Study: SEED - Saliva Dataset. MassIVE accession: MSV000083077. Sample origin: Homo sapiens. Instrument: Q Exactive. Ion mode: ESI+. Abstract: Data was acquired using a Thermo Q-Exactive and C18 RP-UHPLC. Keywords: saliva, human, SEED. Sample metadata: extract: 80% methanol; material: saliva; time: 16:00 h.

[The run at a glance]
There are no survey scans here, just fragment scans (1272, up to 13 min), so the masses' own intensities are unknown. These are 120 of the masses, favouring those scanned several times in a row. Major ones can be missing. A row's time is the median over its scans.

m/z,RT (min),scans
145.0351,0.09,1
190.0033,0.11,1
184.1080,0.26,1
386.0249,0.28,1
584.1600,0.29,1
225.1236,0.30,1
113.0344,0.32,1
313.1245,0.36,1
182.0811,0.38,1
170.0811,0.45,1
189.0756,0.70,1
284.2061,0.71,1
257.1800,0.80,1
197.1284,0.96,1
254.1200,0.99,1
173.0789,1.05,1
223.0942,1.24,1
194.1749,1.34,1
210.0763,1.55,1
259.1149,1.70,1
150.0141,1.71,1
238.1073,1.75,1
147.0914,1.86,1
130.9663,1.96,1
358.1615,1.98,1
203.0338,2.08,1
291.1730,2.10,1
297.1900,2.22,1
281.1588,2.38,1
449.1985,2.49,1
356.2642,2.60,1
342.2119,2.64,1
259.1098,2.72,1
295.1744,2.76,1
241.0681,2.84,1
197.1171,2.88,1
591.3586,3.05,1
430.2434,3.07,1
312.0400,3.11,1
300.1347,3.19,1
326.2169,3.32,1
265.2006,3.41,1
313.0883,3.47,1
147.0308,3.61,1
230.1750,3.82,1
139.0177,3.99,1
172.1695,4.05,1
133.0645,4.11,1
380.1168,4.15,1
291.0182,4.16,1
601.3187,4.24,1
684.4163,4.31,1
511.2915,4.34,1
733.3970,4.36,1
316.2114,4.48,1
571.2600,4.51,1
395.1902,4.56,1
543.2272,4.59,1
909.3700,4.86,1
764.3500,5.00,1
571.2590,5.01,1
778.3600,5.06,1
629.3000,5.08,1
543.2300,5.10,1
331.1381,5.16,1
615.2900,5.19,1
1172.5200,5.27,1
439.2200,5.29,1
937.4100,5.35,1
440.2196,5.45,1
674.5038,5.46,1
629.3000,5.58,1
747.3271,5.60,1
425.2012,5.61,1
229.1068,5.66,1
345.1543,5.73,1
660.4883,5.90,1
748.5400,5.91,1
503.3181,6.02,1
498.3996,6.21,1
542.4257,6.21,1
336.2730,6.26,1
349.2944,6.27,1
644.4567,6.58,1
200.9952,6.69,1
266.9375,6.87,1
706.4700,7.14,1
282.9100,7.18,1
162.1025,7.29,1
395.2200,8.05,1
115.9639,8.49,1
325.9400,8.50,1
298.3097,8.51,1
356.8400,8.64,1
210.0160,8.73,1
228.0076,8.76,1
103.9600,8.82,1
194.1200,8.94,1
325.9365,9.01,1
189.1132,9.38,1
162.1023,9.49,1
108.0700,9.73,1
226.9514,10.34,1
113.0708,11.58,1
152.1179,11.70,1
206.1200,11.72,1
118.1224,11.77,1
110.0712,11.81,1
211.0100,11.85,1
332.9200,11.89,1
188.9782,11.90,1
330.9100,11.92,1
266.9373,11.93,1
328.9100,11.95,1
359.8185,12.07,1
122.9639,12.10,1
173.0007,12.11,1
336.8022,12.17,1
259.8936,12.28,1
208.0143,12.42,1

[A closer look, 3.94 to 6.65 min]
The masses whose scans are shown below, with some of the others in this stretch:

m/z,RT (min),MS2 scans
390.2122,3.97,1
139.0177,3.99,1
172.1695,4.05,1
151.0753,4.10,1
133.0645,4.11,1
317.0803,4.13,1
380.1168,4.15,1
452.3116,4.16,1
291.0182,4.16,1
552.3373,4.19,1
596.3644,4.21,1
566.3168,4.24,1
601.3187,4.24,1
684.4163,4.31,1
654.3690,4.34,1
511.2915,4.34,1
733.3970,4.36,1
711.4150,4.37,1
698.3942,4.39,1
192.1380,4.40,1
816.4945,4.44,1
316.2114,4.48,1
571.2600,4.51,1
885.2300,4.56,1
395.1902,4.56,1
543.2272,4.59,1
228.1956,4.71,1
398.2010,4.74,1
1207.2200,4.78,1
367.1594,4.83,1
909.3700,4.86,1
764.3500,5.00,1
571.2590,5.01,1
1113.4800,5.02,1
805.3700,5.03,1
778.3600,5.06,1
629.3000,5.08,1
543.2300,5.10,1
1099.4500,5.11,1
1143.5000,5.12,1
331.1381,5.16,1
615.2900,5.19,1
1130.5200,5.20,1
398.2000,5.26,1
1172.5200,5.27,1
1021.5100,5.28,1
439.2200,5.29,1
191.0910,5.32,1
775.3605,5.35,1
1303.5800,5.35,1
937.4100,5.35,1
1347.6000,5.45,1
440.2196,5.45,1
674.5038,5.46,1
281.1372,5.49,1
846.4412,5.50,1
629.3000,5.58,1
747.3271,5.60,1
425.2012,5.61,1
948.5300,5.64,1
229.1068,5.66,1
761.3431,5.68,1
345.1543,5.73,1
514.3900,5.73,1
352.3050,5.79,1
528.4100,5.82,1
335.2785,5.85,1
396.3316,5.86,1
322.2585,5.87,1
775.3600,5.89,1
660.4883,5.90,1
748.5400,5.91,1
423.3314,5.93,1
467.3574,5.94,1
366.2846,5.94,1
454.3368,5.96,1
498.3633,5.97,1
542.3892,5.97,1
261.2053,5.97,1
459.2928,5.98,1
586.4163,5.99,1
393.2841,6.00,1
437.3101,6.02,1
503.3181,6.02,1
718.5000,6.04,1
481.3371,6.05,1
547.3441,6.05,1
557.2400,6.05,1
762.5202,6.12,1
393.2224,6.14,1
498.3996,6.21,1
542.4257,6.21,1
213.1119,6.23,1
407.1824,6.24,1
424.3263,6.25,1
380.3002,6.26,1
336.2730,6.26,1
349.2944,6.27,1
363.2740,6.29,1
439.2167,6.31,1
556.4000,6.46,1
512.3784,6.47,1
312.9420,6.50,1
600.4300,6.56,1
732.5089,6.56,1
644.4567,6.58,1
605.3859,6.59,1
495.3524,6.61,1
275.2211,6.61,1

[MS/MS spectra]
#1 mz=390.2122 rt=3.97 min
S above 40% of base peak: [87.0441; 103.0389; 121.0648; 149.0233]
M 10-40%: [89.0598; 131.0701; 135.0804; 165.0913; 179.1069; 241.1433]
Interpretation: C18H32NO8+; most likely C18H28O8 as [M+NH4]+. No structure assigned.
Fragment ions:
241.1433 C13H21O4+
179.1069 C11H15O2+
165.0913 C10H13O2+
149.0233 C8H5O3+
135.0804 C9H11O+
131.0701 C6H11O3+
121.0648 C8H9O+
103.0389 C4H7O3+
89.0598 C4H9O2+
87.0441 C4H7O2+
Ranked candidates for C18H28O8 [M+NH4]+:
48% O=C(O)COCCOCCOCCOCCOCCOc1ccccc1
52% none of these

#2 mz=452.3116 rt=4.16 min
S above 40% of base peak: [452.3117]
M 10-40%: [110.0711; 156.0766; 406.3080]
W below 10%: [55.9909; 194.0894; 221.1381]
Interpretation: C24H42N3O5+; most likely C24H41N3O5 as [M+H]+. No structure assigned.
Fragment ions:
452.3117 precursor
406.3080 C23H40N3O3+ (CH2O2 lost)
156.0766 C6H10N3O2+
110.0711 C5H8N3+
Ranked candidates for C24H41N3O5 [M+H]+:
12% O=C(O)CCCCCCCCCCCCCCCCC(=O)NC(Cc1cnc[nH]1)C(=O)O (in silico)
4% O=C(CCCCCCCC1OC1CCCCCCCCO)NC(Cc1cnc[nH]1)C(=O)O (in silico)
84% none of these

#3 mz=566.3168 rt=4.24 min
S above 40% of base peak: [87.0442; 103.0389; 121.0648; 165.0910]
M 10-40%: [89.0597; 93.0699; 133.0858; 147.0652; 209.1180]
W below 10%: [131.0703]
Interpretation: Tentatively O=C(O)COCCOCCOCCOCCOCCOCCOCCOCCOCCOc1ccccc1 (C26H44O12, [M+NH4]+).
Fragment ions:
209.1180 C12H17O3+
165.0910 C10H13O2+
147.0652 C6H11O4+
133.0858 C6H13O3+
131.0703 C6H11O3+
121.0648 C8H9O+
103.0389 C4H7O3+
93.0699 C7H9+
89.0597 C4H9O2+
87.0442 C4H7O2+
Ranked candidates for C26H44O12 [M+NH4]+:
55% O=C(O)COCCOCCOCCOCCOCCOCCOCCOCCOCCOc1ccccc1
45% none of these

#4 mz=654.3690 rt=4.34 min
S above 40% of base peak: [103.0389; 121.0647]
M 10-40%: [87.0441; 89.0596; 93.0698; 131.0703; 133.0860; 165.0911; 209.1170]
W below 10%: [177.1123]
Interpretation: Tentatively O=C(O)COCCOCCOCCOCCOCCOCCOCCOCCOCCOCCOCCOc1ccccc1 (C30H52O14, [M+NH4]+).
Fragment ions:
209.1170 C12H17O3+
177.1123 C8H17O4+
165.0911 C10H13O2+
133.0860 C6H13O3+
131.0703 C6H11O3+
121.0647 C8H9O+
103.0389 C4H7O3+
93.0698 C7H9+
89.0596 C4H9O2+
87.0441 C4H7O2+
Ranked candidates for C30H52O14 [M+NH4]+:
60% O=C(O)COCCOCCOCCOCCOCCOCCOCCOCCOCCOCCOCCOc1ccccc1
40% none of these

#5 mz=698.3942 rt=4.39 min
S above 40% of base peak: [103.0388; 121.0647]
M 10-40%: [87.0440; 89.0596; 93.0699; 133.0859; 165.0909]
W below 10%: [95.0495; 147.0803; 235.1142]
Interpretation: C32H60NO15+; most likely C32H56O15 as [M+NH4]+. No structure assigned.
Fragment ions:
165.0909 C10H13O2+
147.0803 C10H11O+
133.0859 C6H13O3+
121.0647 C8H9O+
103.0388 C4H7O3+
95.0495 C6H7O+
93.0699 C7H9+
89.0596 C4H9O2+
87.0440 C4H7O2+
Ranked candidates for C32H56O15 [M+NH4]+:
35% O=C(O)COCCOCCOCCOCCOCCOCCOCCOCCOCCOCCOCCOCCOc1ccccc1
65% none of these

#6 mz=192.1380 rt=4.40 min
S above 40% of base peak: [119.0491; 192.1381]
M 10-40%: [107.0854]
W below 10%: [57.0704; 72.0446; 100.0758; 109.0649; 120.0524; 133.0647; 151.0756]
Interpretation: The ion is C12H18NO+.
Fragment ions:
192.1381 precursor
119.0491 C8H7O+ (C4H11N lost)
107.0854 C8H11+ (C4H7NO lost)
100.0758 C5H10NO+ (C7H8 lost)

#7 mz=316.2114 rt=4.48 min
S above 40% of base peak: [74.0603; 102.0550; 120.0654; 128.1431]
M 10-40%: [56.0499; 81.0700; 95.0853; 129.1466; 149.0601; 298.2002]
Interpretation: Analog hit: Thr-C11:0 | CCCCCCCCCCC(=O)NC(C(=O)O)C(C)O | [M+H]+ | delta +27.9949 | +CO. Likely C16H29NO5, observed as [M+H]+. The scaffold is a hypothesis.
Fragment ions:
298.2002 C16H28NO4+ (H2O lost)
120.0654 C4H10NO3+
102.0550 C4H8NO2+
95.0853 C7H11+
81.0700 C6H9+
74.0603 C3H8NO+
56.0499 C3H6N+

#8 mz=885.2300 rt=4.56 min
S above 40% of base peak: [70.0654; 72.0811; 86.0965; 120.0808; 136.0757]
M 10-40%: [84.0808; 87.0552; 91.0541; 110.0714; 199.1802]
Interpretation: Fragments with one fitting formula: 136.0757 C8H10NO+, 120.0808 C8H10N+, 110.0714 C5H8N3+, 91.0541 C7H7+, 87.0552 C3H7N2O+, 86.0965 C5H12N+, 84.0808 C5H10N+, 72.0811 C4H10N+, 70.0654 C4H8N+. No confident formula. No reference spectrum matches.

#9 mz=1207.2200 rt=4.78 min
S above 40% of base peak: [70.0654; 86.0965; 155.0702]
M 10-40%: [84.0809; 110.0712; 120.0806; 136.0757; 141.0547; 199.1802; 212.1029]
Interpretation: Fragments with one fitting formula: 155.0702 C8H11O3+, 141.0547 C7H9O3+, 136.0757 C8H10NO+, 120.0806 C8H10N+, 110.0712 C5H8N3+, 86.0965 C5H12N+, 84.0809 C5H10N+, 70.0654 C4H8N+. No confident formula. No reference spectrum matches.

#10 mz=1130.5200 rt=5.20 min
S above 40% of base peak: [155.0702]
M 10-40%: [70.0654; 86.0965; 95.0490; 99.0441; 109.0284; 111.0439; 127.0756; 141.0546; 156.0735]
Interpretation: Fragments with one fitting formula: 155.0702 C8H11O3+, 141.0546 C7H9O3+, 127.0756 C7H11O2+, 111.0439 C6H7O2+, 109.0284 C6H5O2+, 99.0441 C5H7O2+, 86.0965 C5H12N+, 70.0654 C4H8N+. No confident formula. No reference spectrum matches.

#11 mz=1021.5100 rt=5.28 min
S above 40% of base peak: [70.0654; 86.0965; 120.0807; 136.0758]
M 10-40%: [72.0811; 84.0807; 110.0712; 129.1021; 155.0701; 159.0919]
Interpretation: Fragments with one fitting formula: 159.0919 C10H11N2+, 136.0758 C8H10NO+, 129.1021 C6H13N2O+, 120.0807 C8H10N+, 110.0712 C5H8N3+, 86.0965 C5H12N+, 84.0807 C5H10N+, 72.0811 C4H10N+, 70.0654 C4H8N+. No confident formula. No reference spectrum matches.

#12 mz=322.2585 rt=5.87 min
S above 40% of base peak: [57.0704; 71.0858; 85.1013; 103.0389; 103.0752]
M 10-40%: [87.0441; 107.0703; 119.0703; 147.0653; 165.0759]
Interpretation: C16H36NO5+; most likely C16H32O5 as [M+NH4]+. No structure assigned.
Fragment ions:
165.0759 C6H13O5+
147.0653 C6H11O4+
119.0703 C5H11O3+
107.0703 C4H11O3+
103.0752 C5H11O2+
103.0389 C4H7O3+
87.0441 C4H7O2+
85.1013 C6H13+
71.0858 C5H11+
57.0704 C4H9+
Ranked candidates for C16H32O5 [M+NH4]+:
13% 2-[2-(2-decoxyethoxy)ethoxy]acetic acid, CCCCCCCCCCOCCOCCOCC(=O)O (in silico)
87% none of these

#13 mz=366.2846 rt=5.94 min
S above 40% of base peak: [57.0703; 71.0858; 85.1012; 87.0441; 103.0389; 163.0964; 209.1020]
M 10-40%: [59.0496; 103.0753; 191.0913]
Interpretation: C18H40NO6+; most likely C18H36O6 as [M+NH4]+. No structure assigned. Class: Carboxylic acids and derivatives.
Fragment ions:
209.1020 C8H17O6+
191.0913 C8H15O5+
163.0964 C7H15O4+
103.0753 C5H11O2+
103.0389 C4H7O3+
87.0441 C4H7O2+
85.1012 C6H13+
71.0858 C5H11+
59.0496 C3H7O+
57.0703 C4H9+
Ranked candidates for C18H36O6 [M+NH4]+:
44% 2-[2-[2-(2-decoxyethoxy)ethoxy]ethoxy]acetic acid, CCCCCCCCCCOCCOCCOCCOCC(=O)O
56% none of these

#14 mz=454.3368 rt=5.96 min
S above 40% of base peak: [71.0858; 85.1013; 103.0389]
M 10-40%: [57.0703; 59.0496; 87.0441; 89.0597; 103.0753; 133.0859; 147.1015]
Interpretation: [M+NH4]+ of C22H44O8; a weak lead is CCCCCCCCCCOCCOCCOCCOCCOCCOCC(=O)O or something close to it.
Fragment ions:
147.1015 C7H15O3+
133.0859 C6H13O3+
103.0753 C5H11O2+
103.0389 C4H7O3+
89.0597 C4H9O2+
87.0441 C4H7O2+
85.1013 C6H13+
71.0858 C5H11+
59.0496 C3H7O+
57.0703 C4H9+

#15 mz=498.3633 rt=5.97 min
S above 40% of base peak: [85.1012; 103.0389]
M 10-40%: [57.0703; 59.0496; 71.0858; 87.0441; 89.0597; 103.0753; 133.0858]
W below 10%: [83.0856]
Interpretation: Likely CCCCCCCCCCOCCOCCOCCOCCOCCOCCOCC(=O)O or a close isomer (C24H48O9, [M+NH4]+).
Fragment ions:
133.0858 C6H13O3+
103.0753 C5H11O2+
103.0389 C4H7O3+
89.0597 C4H9O2+
87.0441 C4H7O2+
85.1012 C6H13+
83.0856 C6H11+
71.0858 C5H11+
59.0496 C3H7O+
57.0703 C4H9+

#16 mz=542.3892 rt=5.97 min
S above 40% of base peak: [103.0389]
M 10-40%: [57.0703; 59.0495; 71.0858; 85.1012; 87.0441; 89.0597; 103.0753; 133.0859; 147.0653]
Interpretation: [M+NH4]+ of C26H52O10; a weak lead is CCCCCCCCCCOCCOCCOCCOCCOCCOCCOCCOCC(=O)O or something close to it. Class: Carboxylic acids and derivatives.
Fragment ions:
147.0653 C6H11O4+
133.0859 C6H13O3+
103.0753 C5H11O2+
103.0389 C4H7O3+
89.0597 C4H9O2+
87.0441 C4H7O2+
85.1012 C6H13+
71.0858 C5H11+
59.0495 C3H7O+
57.0703 C4H9+

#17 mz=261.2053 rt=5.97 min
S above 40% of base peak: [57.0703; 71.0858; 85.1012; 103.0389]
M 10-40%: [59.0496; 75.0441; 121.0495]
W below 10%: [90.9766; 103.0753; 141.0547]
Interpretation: Best ion formula, uncertain: C14H29O4+.
Fragment ions:
121.0495 C4H9O4+
103.0753 C5H11O2+
103.0389 C4H7O3+
85.1012 C6H13+
75.0441 C3H7O2+
71.0858 C5H11+
59.0496 C3H7O+
57.0703 C4H9+

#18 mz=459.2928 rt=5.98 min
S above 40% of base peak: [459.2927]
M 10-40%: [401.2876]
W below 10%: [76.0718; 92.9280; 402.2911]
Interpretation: Elutes with scan 14, and together they fit one molecule, C22H44O8, as [M+NH4]+ there and [M+Na]+ here. The ion is then C22H44NaO8+.
Fragment ions:
459.2927 precursor
401.2876 C20H42NaO6+ (C2H2O2 lost)

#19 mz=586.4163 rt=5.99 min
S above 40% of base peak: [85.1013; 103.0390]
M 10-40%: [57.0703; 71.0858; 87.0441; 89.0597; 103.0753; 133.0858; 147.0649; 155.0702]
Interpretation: [M+NH4]+ of C28H56O11; a weak lead is CCCCCCCCCCOCCOCCOCCOCCOCCOCCOCCOCCOCC(=O)O or something close to it.
Fragment ions:
155.0702 C8H11O3+
147.0649 C6H11O4+
133.0858 C6H13O3+
103.0753 C5H11O2+
103.0390 C4H7O3+
89.0597 C4H9O2+
87.0441 C4H7O2+
85.1013 C6H13+
71.0858 C5H11+
57.0703 C4H9+

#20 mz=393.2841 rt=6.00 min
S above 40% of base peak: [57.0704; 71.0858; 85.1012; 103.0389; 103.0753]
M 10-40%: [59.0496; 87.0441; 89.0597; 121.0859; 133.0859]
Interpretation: [M+H]+ of C20H40O7; a weak lead is 2-[2-[2-[2-(2-decoxyethoxy)ethoxy]ethoxy]ethoxy]acetic acid, CCCCCCCCCCOCCOCCOCCOCCOCC(=O)O or something close to it.
Fragment ions:
133.0859 C6H13O3+
121.0859 C5H13O3+
103.0753 C5H11O2+
103.0389 C4H7O3+
89.0597 C4H9O2+
87.0441 C4H7O2+
85.1012 C6H13+
71.0858 C5H11+
59.0496 C3H7O+
57.0704 C4H9+

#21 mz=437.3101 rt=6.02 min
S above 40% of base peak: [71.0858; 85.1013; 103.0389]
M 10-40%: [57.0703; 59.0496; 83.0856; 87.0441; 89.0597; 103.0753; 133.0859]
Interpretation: Comes out with scan 14, and together they fit one molecule, C22H44O8, as [M+NH4]+ there and [M+H]+ here. That would make the ion C22H45O8+.
Fragment ions:
133.0859 C6H13O3+
103.0753 C5H11O2+
103.0389 C4H7O3+
89.0597 C4H9O2+
87.0441 C4H7O2+
85.1013 C6H13+
83.0856 C6H11+
71.0858 C5H11+
59.0496 C3H7O+
57.0703 C4H9+
Ranked candidates for C22H44O8 [M+H]+:
23% CCCCCCCCCCOCCOCCOCCOCCOCCOCC(=O)O
77% none of these

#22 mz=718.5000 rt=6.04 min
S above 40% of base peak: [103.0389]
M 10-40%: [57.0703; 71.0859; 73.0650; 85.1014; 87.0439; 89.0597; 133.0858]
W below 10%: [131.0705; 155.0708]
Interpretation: Candidate ion formulas, none certain: C38H73NO9P+ 0.57; C40H68N3O8+ 0.13. Top candidate: [M+H]+ of C38H72NO9P. If C38H73NO9P+: assigned ions: 155.0708 C8H11O3+, 131.0705 C6H11O3+, 103.0389 C4H7O3+, 87.0439 C4H7O2+, 85.1014 C6H13+, 73.0650 C4H9O+, 71.0859 C5H11+, 57.0703 C4H9+. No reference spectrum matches.

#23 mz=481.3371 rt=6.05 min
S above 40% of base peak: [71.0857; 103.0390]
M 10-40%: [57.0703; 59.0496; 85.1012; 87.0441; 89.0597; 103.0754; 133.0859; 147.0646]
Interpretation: Appears at about the same time as scan 15, and the two masses fit one molecule, C24H48O9, as [M+NH4]+ there and [M+H]+ here. That would make the ion C24H49O9+.
Fragment ions:
147.0646 C6H11O4+
133.0859 C6H13O3+
103.0754 C5H11O2+
103.0390 C4H7O3+
89.0597 C4H9O2+
87.0441 C4H7O2+
85.1012 C6H13+
71.0857 C5H11+
59.0496 C3H7O+
57.0703 C4H9+
Ranked candidates for C24H48O9 [M+H]+:
16% CCCCCCCCCCOCCOCCOCCOCCOCCOCCOCC(=O)O
84% none of these

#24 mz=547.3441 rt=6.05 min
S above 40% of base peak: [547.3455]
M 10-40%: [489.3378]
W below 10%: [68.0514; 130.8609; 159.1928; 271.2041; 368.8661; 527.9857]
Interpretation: Comes out with scan 16, and the two masses fit one molecule, C26H52O10, as [M+NH4]+ there and [M+Na]+ here. [M+Na]+ of C26H52O10; a weak lead is CCCCCCCCCCOCCOCCOCCOCCOCCOCCOCCOCC(=O)O or something close to it. Another ion of the same compound would help confirm this.
Fragment ions:
547.3455 precursor
489.3378 C24H50NaO8+ (C2H2O2 lost)

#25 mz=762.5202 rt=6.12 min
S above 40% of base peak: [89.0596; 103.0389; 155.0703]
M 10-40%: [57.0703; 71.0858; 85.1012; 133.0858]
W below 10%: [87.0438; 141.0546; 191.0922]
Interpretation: [M+NH4]+ of C36H72O15; a weak lead is CCCCCCCCCCOCCOCCOCCOCCOCCOCCOCCOCCOCCOCCOCCOCCOCC(=O)O or something close to it.
Fragment ions:
191.0922 C8H15O5+
155.0703 C8H11O3+
141.0546 C7H9O3+
133.0858 C6H13O3+
103.0389 C4H7O3+
89.0596 C4H9O2+
87.0438 C4H7O2+
85.1012 C6H13+
71.0858 C5H11+
57.0703 C4H9+

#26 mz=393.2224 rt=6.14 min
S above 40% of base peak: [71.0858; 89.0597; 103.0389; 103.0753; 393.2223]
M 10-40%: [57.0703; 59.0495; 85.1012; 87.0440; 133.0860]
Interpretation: Fragments with one fitting formula: 133.0860 C6H13O3+, 103.0753 C5H11O2+, 103.0389 C4H7O3+, 89.0597 C4H9O2+, 87.0440 C4H7O2+, 85.1012 C6H13+, 71.0858 C5H11+, 59.0495 C3H7O+, 57.0703 C4H9+. No confident formula. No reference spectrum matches.

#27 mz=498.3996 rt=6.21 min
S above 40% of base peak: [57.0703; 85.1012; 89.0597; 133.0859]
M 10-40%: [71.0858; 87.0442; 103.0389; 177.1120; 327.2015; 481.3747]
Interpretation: C25H56NO8+; most likely C25H52O8 as [M+NH4]+. No structure assigned. Class: Organooxygen compounds.
Fragment ions:
481.3747 C25H53O8+ (NH3 lost)
327.2015 C14H31O8+
177.1120 C8H17O4+
133.0859 C6H13O3+
103.0389 C4H7O3+
89.0597 C4H9O2+
87.0442 C4H7O2+
85.1012 C6H13+
71.0858 C5H11+
57.0703 C4H9+
Ranked candidates for C25H52O8 [M+NH4]+:
43% CCCCCCCCCCCOCCOCCOCCOCCOCCOCCOCCO
4% CCCCCCCCCCOCC(C)OCCOCCOCCOCCOCCOCCO
53% none of these

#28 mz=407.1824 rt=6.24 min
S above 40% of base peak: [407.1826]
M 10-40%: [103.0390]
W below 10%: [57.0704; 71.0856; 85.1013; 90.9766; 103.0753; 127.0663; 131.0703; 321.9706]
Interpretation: Fragments with one fitting formula: 131.0703 C6H11O3+, 103.0753 C5H11O2+, 103.0390 C4H7O3+, 85.1013 C6H13+, 71.0856 C5H11+, 57.0704 C4H9+. No confident formula. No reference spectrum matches.

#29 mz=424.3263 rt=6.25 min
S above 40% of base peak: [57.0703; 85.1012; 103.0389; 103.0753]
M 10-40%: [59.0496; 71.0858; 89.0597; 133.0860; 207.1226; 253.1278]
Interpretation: [M+NH4]+ of C21H42O7; a weak lead is CCCCCCCCCCCOCCOCCOCCOCCOCC(=O)O or something close to it.
Fragment ions:
253.1278 C10H21O7+
207.1226 C9H19O5+
133.0860 C6H13O3+
103.0753 C5H11O2+
103.0389 C4H7O3+
89.0597 C4H9O2+
85.1012 C6H13+
71.0858 C5H11+
59.0496 C3H7O+
57.0703 C4H9+

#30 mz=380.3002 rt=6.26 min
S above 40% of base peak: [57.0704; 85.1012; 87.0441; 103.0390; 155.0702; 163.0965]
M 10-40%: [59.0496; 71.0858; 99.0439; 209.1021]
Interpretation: C19H42NO6+; most likely C19H38O6 as [M+NH4]+. No structure assigned.
Fragment ions:
209.1021 C8H17O6+
163.0965 C7H15O4+
155.0702 C8H11O3+
103.0390 C4H7O3+
99.0439 C5H7O2+
87.0441 C4H7O2+
85.1012 C6H13+
71.0858 C5H11+
59.0496 C3H7O+
57.0704 C4H9+

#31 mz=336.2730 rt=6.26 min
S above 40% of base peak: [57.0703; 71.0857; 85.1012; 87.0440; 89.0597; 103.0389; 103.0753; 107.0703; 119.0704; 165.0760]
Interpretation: Best ion formula, uncertain: C17H38NO5+.
Fragment ions:
165.0760 C6H13O5+
119.0704 C5H11O3+
107.0703 C4H11O3+
103.0753 C5H11O2+
103.0389 C4H7O3+
87.0440 C4H7O2+
85.1012 C6H13+
71.0857 C5H11+
57.0703 C4H9+

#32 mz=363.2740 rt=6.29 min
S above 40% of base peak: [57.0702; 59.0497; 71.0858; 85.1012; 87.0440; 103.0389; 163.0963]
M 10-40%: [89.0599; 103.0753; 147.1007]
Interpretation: Appears at about the same time as scan 30, and together they fit one molecule, C19H38O6, as [M+NH4]+ there and [M+H]+ here. So this ion is probably C19H39O6+.
Fragment ions:
163.0963 C7H15O4+
147.1007 C7H15O3+
103.0753 C5H11O2+
103.0389 C4H7O3+
89.0599 C4H9O2+
87.0440 C4H7O2+
85.1012 C6H13+
71.0858 C5H11+
59.0497 C3H7O+
57.0702 C4H9+

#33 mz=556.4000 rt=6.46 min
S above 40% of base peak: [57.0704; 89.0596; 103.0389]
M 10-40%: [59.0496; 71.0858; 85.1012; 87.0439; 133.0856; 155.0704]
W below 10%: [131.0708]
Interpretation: Fragments with one fitting formula: 155.0704 C8H11O3+, 131.0708 C6H11O3+, 103.0389 C4H7O3+, 89.0596 C4H9O2+, 87.0439 C4H7O2+, 85.1012 C6H13+, 71.0858 C5H11+, 59.0496 C3H7O+, 57.0704 C4H9+. No confident formula. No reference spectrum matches.

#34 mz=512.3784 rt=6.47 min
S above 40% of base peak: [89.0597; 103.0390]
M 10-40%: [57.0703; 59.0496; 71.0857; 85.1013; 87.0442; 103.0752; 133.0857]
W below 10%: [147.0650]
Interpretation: C25H54NO9+; most likely C25H50O9 as [M+NH4]+. No structure assigned.
Fragment ions:
147.0650 C6H11O4+
133.0857 C6H13O3+
103.0752 C5H11O2+
103.0390 C4H7O3+
89.0597 C4H9O2+
87.0442 C4H7O2+
85.1013 C6H13+
71.0857 C5H11+
59.0496 C3H7O+
57.0703 C4H9+
Ranked candidates for C25H50O9 [M+NH4]+:
46% CCCCCCCCCCCOCCOCCOCCOCCOCCOCCOCC(=O)O
3% CCCCCCCCCCOCCOCCOCCOCCOCCOCCOCC(=O)OC
51% none of these

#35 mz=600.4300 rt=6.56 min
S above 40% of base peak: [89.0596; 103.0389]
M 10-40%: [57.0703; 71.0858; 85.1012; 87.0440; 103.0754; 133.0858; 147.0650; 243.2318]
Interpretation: C29H62NO11+; most likely C29H58O11 as [M+NH4]+. No structure assigned.
Fragment ions:
243.2318 C15H31O2+
147.0650 C6H11O4+
133.0858 C6H13O3+
103.0754 C5H11O2+
103.0389 C4H7O3+
89.0596 C4H9O2+
87.0440 C4H7O2+
85.1012 C6H13+
71.0858 C5H11+
57.0703 C4H9+
Ranked candidates for C29H58O11 [M+NH4]+:
19% CCCCCCCCCCCOCCOCCOCCOCCOCCOCCOCCOCCOCC(=O)O (in silico)
81% none of these

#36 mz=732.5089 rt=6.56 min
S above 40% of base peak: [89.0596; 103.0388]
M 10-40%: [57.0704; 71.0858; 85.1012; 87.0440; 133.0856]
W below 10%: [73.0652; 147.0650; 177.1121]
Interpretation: C35H74NO14+; most likely C35H70O14 as [M+NH4]+. No structure assigned.
Fragment ions:
177.1121 C8H17O4+
147.0650 C6H11O4+
133.0856 C6H13O3+
103.0388 C4H7O3+
89.0596 C4H9O2+
87.0440 C4H7O2+
85.1012 C6H13+
73.0652 C4H9O+
71.0858 C5H11+
57.0704 C4H9+
Ranked candidates for C35H70O14 [M+NH4]+:
16% CCCCCCCCCCCOCCOCCOCCOCCOCCOCCOCCOCCOCCOCCOCCOCC(=O)O (in silico)
5% CCCCCCCOCCOCCOCCOCCOCCOCCOCCOCCOCCOCCOCCOCC(=O)OC(C)(C)C
4% CCCCCCCCCCOCCOCCOCCOCCOCCOCCOCCOCCOCCOCCOCCOCC(=O)OC
75% none of these

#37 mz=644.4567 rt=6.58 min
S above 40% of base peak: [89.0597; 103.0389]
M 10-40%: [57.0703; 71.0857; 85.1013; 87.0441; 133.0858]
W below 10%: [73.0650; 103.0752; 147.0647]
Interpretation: C31H66NO12+; most likely C31H62O12 as [M+NH4]+. No structure assigned.
Fragment ions:
147.0647 C6H11O4+
133.0858 C6H13O3+
103.0752 C5H11O2+
103.0389 C4H7O3+
89.0597 C4H9O2+
87.0441 C4H7O2+
85.1013 C6H13+
73.0650 C4H9O+
71.0857 C5H11+
57.0703 C4H9+
Ranked candidates for C31H62O12 [M+NH4]+:
49% CCCCCCCCCCCOCCOCCOCCOCCOCCOCCOCCOCCOCCOCC(=O)O
51% none of these

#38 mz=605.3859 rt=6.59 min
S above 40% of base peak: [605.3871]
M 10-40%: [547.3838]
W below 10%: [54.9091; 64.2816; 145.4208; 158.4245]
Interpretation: Elutes with scan 35, and together they fit one molecule, C29H58O11, as [M+NH4]+ there and [M+Na]+ here. That would make the ion C29H58NaO11+.

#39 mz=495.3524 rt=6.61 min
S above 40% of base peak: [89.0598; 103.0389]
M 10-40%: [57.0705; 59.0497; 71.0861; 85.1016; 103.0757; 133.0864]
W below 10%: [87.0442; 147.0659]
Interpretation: Best ion formula, uncertain: C25H51O9+.
Fragment ions:
147.0659 C6H11O4+
133.0864 C6H13O3+
103.0757 C5H11O2+
103.0389 C4H7O3+
89.0598 C4H9O2+
87.0442 C4H7O2+
85.1016 C6H13+
71.0861 C5H11+
59.0497 C3H7O+
57.0705 C4H9+
Ranked candidates for C25H50O9 [M+H]+:
24% CCCCCCCCCCCOCCOCCOCCOCCOCCOCCOCC(=O)O
6% CCCCCCCOCCOCCOCCOCCOCCOCCOCC(=O)OC(C)(C)C
3% CCCCCCCCCOCCOCCOCCOCCOCCOCCOCCOC(C)=O
67% none of these

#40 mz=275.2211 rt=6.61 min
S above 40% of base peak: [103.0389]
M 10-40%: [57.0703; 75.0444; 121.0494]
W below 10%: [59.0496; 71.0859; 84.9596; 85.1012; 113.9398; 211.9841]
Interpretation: C15H31O4+; most likely C15H30O4 as [M+H]+. No structure assigned.
Fragment ions:
121.0494 C4H9O4+
103.0389 C4H7O3+
85.1012 C6H13+
75.0444 C3H7O2+
71.0859 C5H11+
57.0703 C4H9+

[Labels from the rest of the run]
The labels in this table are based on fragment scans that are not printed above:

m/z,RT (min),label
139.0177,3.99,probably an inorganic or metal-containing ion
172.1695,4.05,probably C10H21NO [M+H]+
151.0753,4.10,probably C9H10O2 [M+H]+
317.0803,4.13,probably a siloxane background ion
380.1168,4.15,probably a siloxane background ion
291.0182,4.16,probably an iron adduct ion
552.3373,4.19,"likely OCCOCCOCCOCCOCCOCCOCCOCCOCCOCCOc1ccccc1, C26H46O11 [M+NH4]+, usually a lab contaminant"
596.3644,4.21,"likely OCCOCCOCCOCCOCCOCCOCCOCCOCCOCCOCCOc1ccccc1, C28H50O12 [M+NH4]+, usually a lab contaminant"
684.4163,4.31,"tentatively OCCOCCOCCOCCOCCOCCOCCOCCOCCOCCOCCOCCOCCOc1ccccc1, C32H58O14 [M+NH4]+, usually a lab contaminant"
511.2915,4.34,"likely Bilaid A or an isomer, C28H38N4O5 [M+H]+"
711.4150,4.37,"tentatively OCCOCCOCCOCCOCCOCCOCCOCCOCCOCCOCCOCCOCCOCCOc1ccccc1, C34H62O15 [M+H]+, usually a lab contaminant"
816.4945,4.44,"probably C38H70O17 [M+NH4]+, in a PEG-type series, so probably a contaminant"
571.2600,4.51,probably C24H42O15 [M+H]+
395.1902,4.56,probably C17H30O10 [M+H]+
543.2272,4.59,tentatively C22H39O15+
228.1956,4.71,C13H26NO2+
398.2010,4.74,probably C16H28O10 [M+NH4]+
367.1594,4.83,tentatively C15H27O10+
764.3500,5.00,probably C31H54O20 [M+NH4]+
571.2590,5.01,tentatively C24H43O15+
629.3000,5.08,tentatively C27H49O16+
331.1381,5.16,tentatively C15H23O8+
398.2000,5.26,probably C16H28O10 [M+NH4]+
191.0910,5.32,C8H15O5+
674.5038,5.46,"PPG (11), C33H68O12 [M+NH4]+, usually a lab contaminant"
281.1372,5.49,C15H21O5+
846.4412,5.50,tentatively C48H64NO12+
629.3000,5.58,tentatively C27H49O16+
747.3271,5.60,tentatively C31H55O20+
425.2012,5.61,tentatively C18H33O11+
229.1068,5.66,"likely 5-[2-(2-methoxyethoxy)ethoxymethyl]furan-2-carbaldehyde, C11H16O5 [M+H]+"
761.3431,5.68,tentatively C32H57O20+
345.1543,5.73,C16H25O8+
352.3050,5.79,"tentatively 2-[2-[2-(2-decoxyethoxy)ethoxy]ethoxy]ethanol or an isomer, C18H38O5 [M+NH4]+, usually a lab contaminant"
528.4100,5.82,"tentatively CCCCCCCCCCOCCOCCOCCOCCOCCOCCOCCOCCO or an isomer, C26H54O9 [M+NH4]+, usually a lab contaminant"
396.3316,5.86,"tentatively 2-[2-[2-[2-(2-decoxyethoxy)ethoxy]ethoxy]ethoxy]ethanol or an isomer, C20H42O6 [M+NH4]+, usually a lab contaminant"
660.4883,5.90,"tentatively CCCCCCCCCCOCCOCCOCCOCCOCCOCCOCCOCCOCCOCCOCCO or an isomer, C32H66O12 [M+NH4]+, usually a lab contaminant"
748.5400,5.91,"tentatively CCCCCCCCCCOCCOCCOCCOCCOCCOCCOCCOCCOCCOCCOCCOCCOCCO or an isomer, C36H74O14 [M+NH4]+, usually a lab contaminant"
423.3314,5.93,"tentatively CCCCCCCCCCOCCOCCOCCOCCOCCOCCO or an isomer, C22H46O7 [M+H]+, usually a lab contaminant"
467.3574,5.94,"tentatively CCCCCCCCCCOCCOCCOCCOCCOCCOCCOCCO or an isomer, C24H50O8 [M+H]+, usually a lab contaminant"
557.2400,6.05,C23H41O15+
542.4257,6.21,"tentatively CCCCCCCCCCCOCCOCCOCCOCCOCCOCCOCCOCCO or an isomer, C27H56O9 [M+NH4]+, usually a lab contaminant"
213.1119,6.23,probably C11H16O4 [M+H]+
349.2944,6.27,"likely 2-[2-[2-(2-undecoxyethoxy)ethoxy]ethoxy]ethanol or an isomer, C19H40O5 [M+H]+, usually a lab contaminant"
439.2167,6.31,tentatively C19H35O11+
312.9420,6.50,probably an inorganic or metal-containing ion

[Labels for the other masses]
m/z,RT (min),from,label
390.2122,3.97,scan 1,probably C18H28O8 [M+NH4]+
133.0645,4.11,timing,probably [M+H-H2O]+ of the molecule that gives 151.0753 (C9H10O2)
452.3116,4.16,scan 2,probably C24H41N3O5 [M+H]+
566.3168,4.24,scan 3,"tentatively O=C(O)COCCOCCOCCOCCOCCOCCOCCOCCOCCOc1ccccc1, C26H44O12 [M+NH4]+, usually a lab contaminant"
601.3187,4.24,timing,"probably [M+Na]+ of the molecule that gives 596.3644 (likely OCCOCCOCCOCCOCCOCCOCCOCCOCCOCCOCCOc1ccccc1), usually a lab contaminant"
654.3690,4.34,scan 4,"tentatively O=C(O)COCCOCCOCCOCCOCCOCCOCCOCCOCCOCCOCCOc1ccccc1, C30H52O14 [M+NH4]+, usually a lab contaminant"
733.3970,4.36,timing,"probably [M+Na]+ of the molecule that gives 711.4150 (C34H62O15), usually a lab contaminant"
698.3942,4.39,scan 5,probably C32H56O15 [M+NH4]+
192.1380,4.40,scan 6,C12H18NO+
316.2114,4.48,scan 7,probably C16H29NO5 [M+H]+
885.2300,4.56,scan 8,no label
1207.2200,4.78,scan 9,no label
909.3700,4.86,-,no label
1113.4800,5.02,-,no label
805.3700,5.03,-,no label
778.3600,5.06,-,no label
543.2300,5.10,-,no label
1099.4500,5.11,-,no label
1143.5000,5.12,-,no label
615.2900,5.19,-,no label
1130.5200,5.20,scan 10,no label
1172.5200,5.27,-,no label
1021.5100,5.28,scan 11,no label
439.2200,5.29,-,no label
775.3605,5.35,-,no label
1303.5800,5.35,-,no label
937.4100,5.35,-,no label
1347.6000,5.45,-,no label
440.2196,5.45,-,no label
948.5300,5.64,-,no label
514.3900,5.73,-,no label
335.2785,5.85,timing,"probably [M+H]+ of the molecule that gives 352.3050 (C18H38O5), usually a lab contaminant"
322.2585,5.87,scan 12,"probably C16H32O5 [M+NH4]+, in a PEG-type series, so probably a contaminant"
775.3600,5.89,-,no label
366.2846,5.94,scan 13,"probably C18H36O6 [M+NH4]+, in a PEG-type series, so probably a contaminant"
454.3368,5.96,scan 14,"tentatively CCCCCCCCCCOCCOCCOCCOCCOCCOCC(=O)O or an isomer, C22H44O8 [M+NH4]+, usually a lab contaminant"
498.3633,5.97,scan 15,"likely CCCCCCCCCCOCCOCCOCCOCCOCCOCCOCC(=O)O or an isomer, C24H48O9 [M+NH4]+, usually a lab contaminant"
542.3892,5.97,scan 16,"tentatively CCCCCCCCCCOCCOCCOCCOCCOCCOCCOCCOCC(=O)O or an isomer, C26H52O10 [M+NH4]+, usually a lab contaminant"
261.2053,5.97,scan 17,"tentatively C14H29O4+, in a PEG-type series, so probably a contaminant"
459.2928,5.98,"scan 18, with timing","probably [M+Na]+ of the molecule that gives 454.3368 (tentatively CCCCCCCCCCOCCOCCOCCOCCOCCOCC(=O)O or an isomer), usually a lab contaminant"
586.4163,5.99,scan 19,"tentatively CCCCCCCCCCOCCOCCOCCOCCOCCOCCOCCOCCOCC(=O)O or an isomer, C28H56O11 [M+NH4]+, usually a lab contaminant"
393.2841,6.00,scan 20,"tentatively 2-[2-[2-[2-(2-decoxyethoxy)ethoxy]ethoxy]ethoxy]acetic acid or an isomer, C20H40O7 [M+H]+, usually a lab contaminant"
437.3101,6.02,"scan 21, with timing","probably [M+H]+ of the molecule that gives 454.3368 (tentatively CCCCCCCCCCOCCOCCOCCOCCOCCOCC(=O)O or an isomer), usually a lab contaminant"
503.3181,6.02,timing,"probably [M+Na]+ of the molecule that gives 498.3633 (likely CCCCCCCCCCOCCOCCOCCOCCOCCOCCOCC(=O)O or an isomer), usually a lab contaminant"
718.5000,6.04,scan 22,no label
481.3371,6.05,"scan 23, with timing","probably [M+H]+ of the molecule that gives 498.3633 (likely CCCCCCCCCCOCCOCCOCCOCCOCCOCCOCC(=O)O or an isomer), usually a lab contaminant"
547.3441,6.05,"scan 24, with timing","probably [M+Na]+ of the molecule that gives 542.3892 (tentatively CCCCCCCCCCOCCOCCOCCOCCOCCOCCOCCOCC(=O)O or an isomer), usually a lab contaminant"
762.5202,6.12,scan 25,"tentatively CCCCCCCCCCOCCOCCOCCOCCOCCOCCOCCOCCOCCOCCOCCOCCOCC(=O)O or an isomer, C36H72O15 [M+NH4]+, usually a lab contaminant"
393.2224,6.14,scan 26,no label
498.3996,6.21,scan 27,"probably C25H52O8 [M+NH4]+, in a PEG-type series, so probably a contaminant"
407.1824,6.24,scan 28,no label
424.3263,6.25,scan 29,"tentatively CCCCCCCCCCCOCCOCCOCCOCCOCC(=O)O or an isomer, C21H42O7 [M+NH4]+, usually a lab contaminant"
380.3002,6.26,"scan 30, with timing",probably [M+NH4]+ of the molecule that gives 363.2740 (C19H38O6)
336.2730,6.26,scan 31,tentatively C17H38NO5+
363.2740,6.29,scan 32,probably C19H38O6 [M+H]+
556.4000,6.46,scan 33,no label
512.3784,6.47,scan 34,probably C25H50O9 [M+NH4]+
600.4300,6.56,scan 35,probably C29H58O11 [M+NH4]+
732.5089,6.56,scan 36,probably C35H70O14 [M+NH4]+
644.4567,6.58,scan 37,probably C31H62O12 [M+NH4]+
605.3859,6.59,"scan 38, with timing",probably [M+Na]+ of the molecule that gives 600.4300 (C29H58O11)
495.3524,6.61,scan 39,tentatively C25H51O9+
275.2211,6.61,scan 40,probably C15H30O4 [M+H]+

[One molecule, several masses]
- At 4.10 min, 2 masses probably come from one molecule, C9H10O2: 151.0753 [M+H]+ and 133.0645 [M+H-H2O]+.
- At 4.21 min, 2 masses probably come from one molecule, likely OCCOCCOCCOCCOCCOCCOCCOCCOCCOCCOCCOc1ccccc1 (C28H50O12), usually a lab contaminant: 596.3644 [M+NH4]+ and 601.3187 [M+Na]+.
- At 4.37 min, 2 masses probably come from one molecule, tentatively OCCOCCOCCOCCOCCOCCOCCOCCOCCOCCOCCOCCOCCOCCOc1ccccc1 (C34H62O15), usually a lab contaminant: 711.4150 [M+H]+ and 733.3970 [M+Na]+.
- At 5.79 min, 2 masses probably come from one molecule, tentatively 2-[2-[2-(2-decoxyethoxy)ethoxy]ethoxy]ethanol or an isomer (C18H38O5), usually a lab contaminant: 352.3050 [M+NH4]+ and 335.2785 [M+H]+.
- At 5.96 min, 3 masses probably come from one molecule, tentatively CCCCCCCCCCOCCOCCOCCOCCOCCOCC(=O)O or an isomer (C22H44O8), usually a lab contaminant: 454.3368 [M+NH4]+, 437.3101 [M+H]+ and 459.2928 [M+Na]+.
- At 5.97 min, 3 masses probably come from one molecule, likely CCCCCCCCCCOCCOCCOCCOCCOCCOCCOCC(=O)O or an isomer (C24H48O9), usually a lab contaminant: 498.3633 [M+NH4]+, 481.3371 [M+H]+ and 503.3181 [M+Na]+.
- At 5.97 min, 2 masses probably come from one molecule, tentatively CCCCCCCCCCOCCOCCOCCOCCOCCOCCOCCOCC(=O)O or an isomer (C26H52O10), usually a lab contaminant: 542.3892 [M+NH4]+ and 547.3441 [M+Na]+.
- At 6.29 min, 2 masses probably come from one molecule, C19H38O6: 363.2740 [M+H]+ and 380.3002 [M+NH4]+.
- At 6.56 min, 2 masses probably come from one molecule, C29H58O11: 600.4300 [M+NH4]+ and 605.3859 [M+Na]+.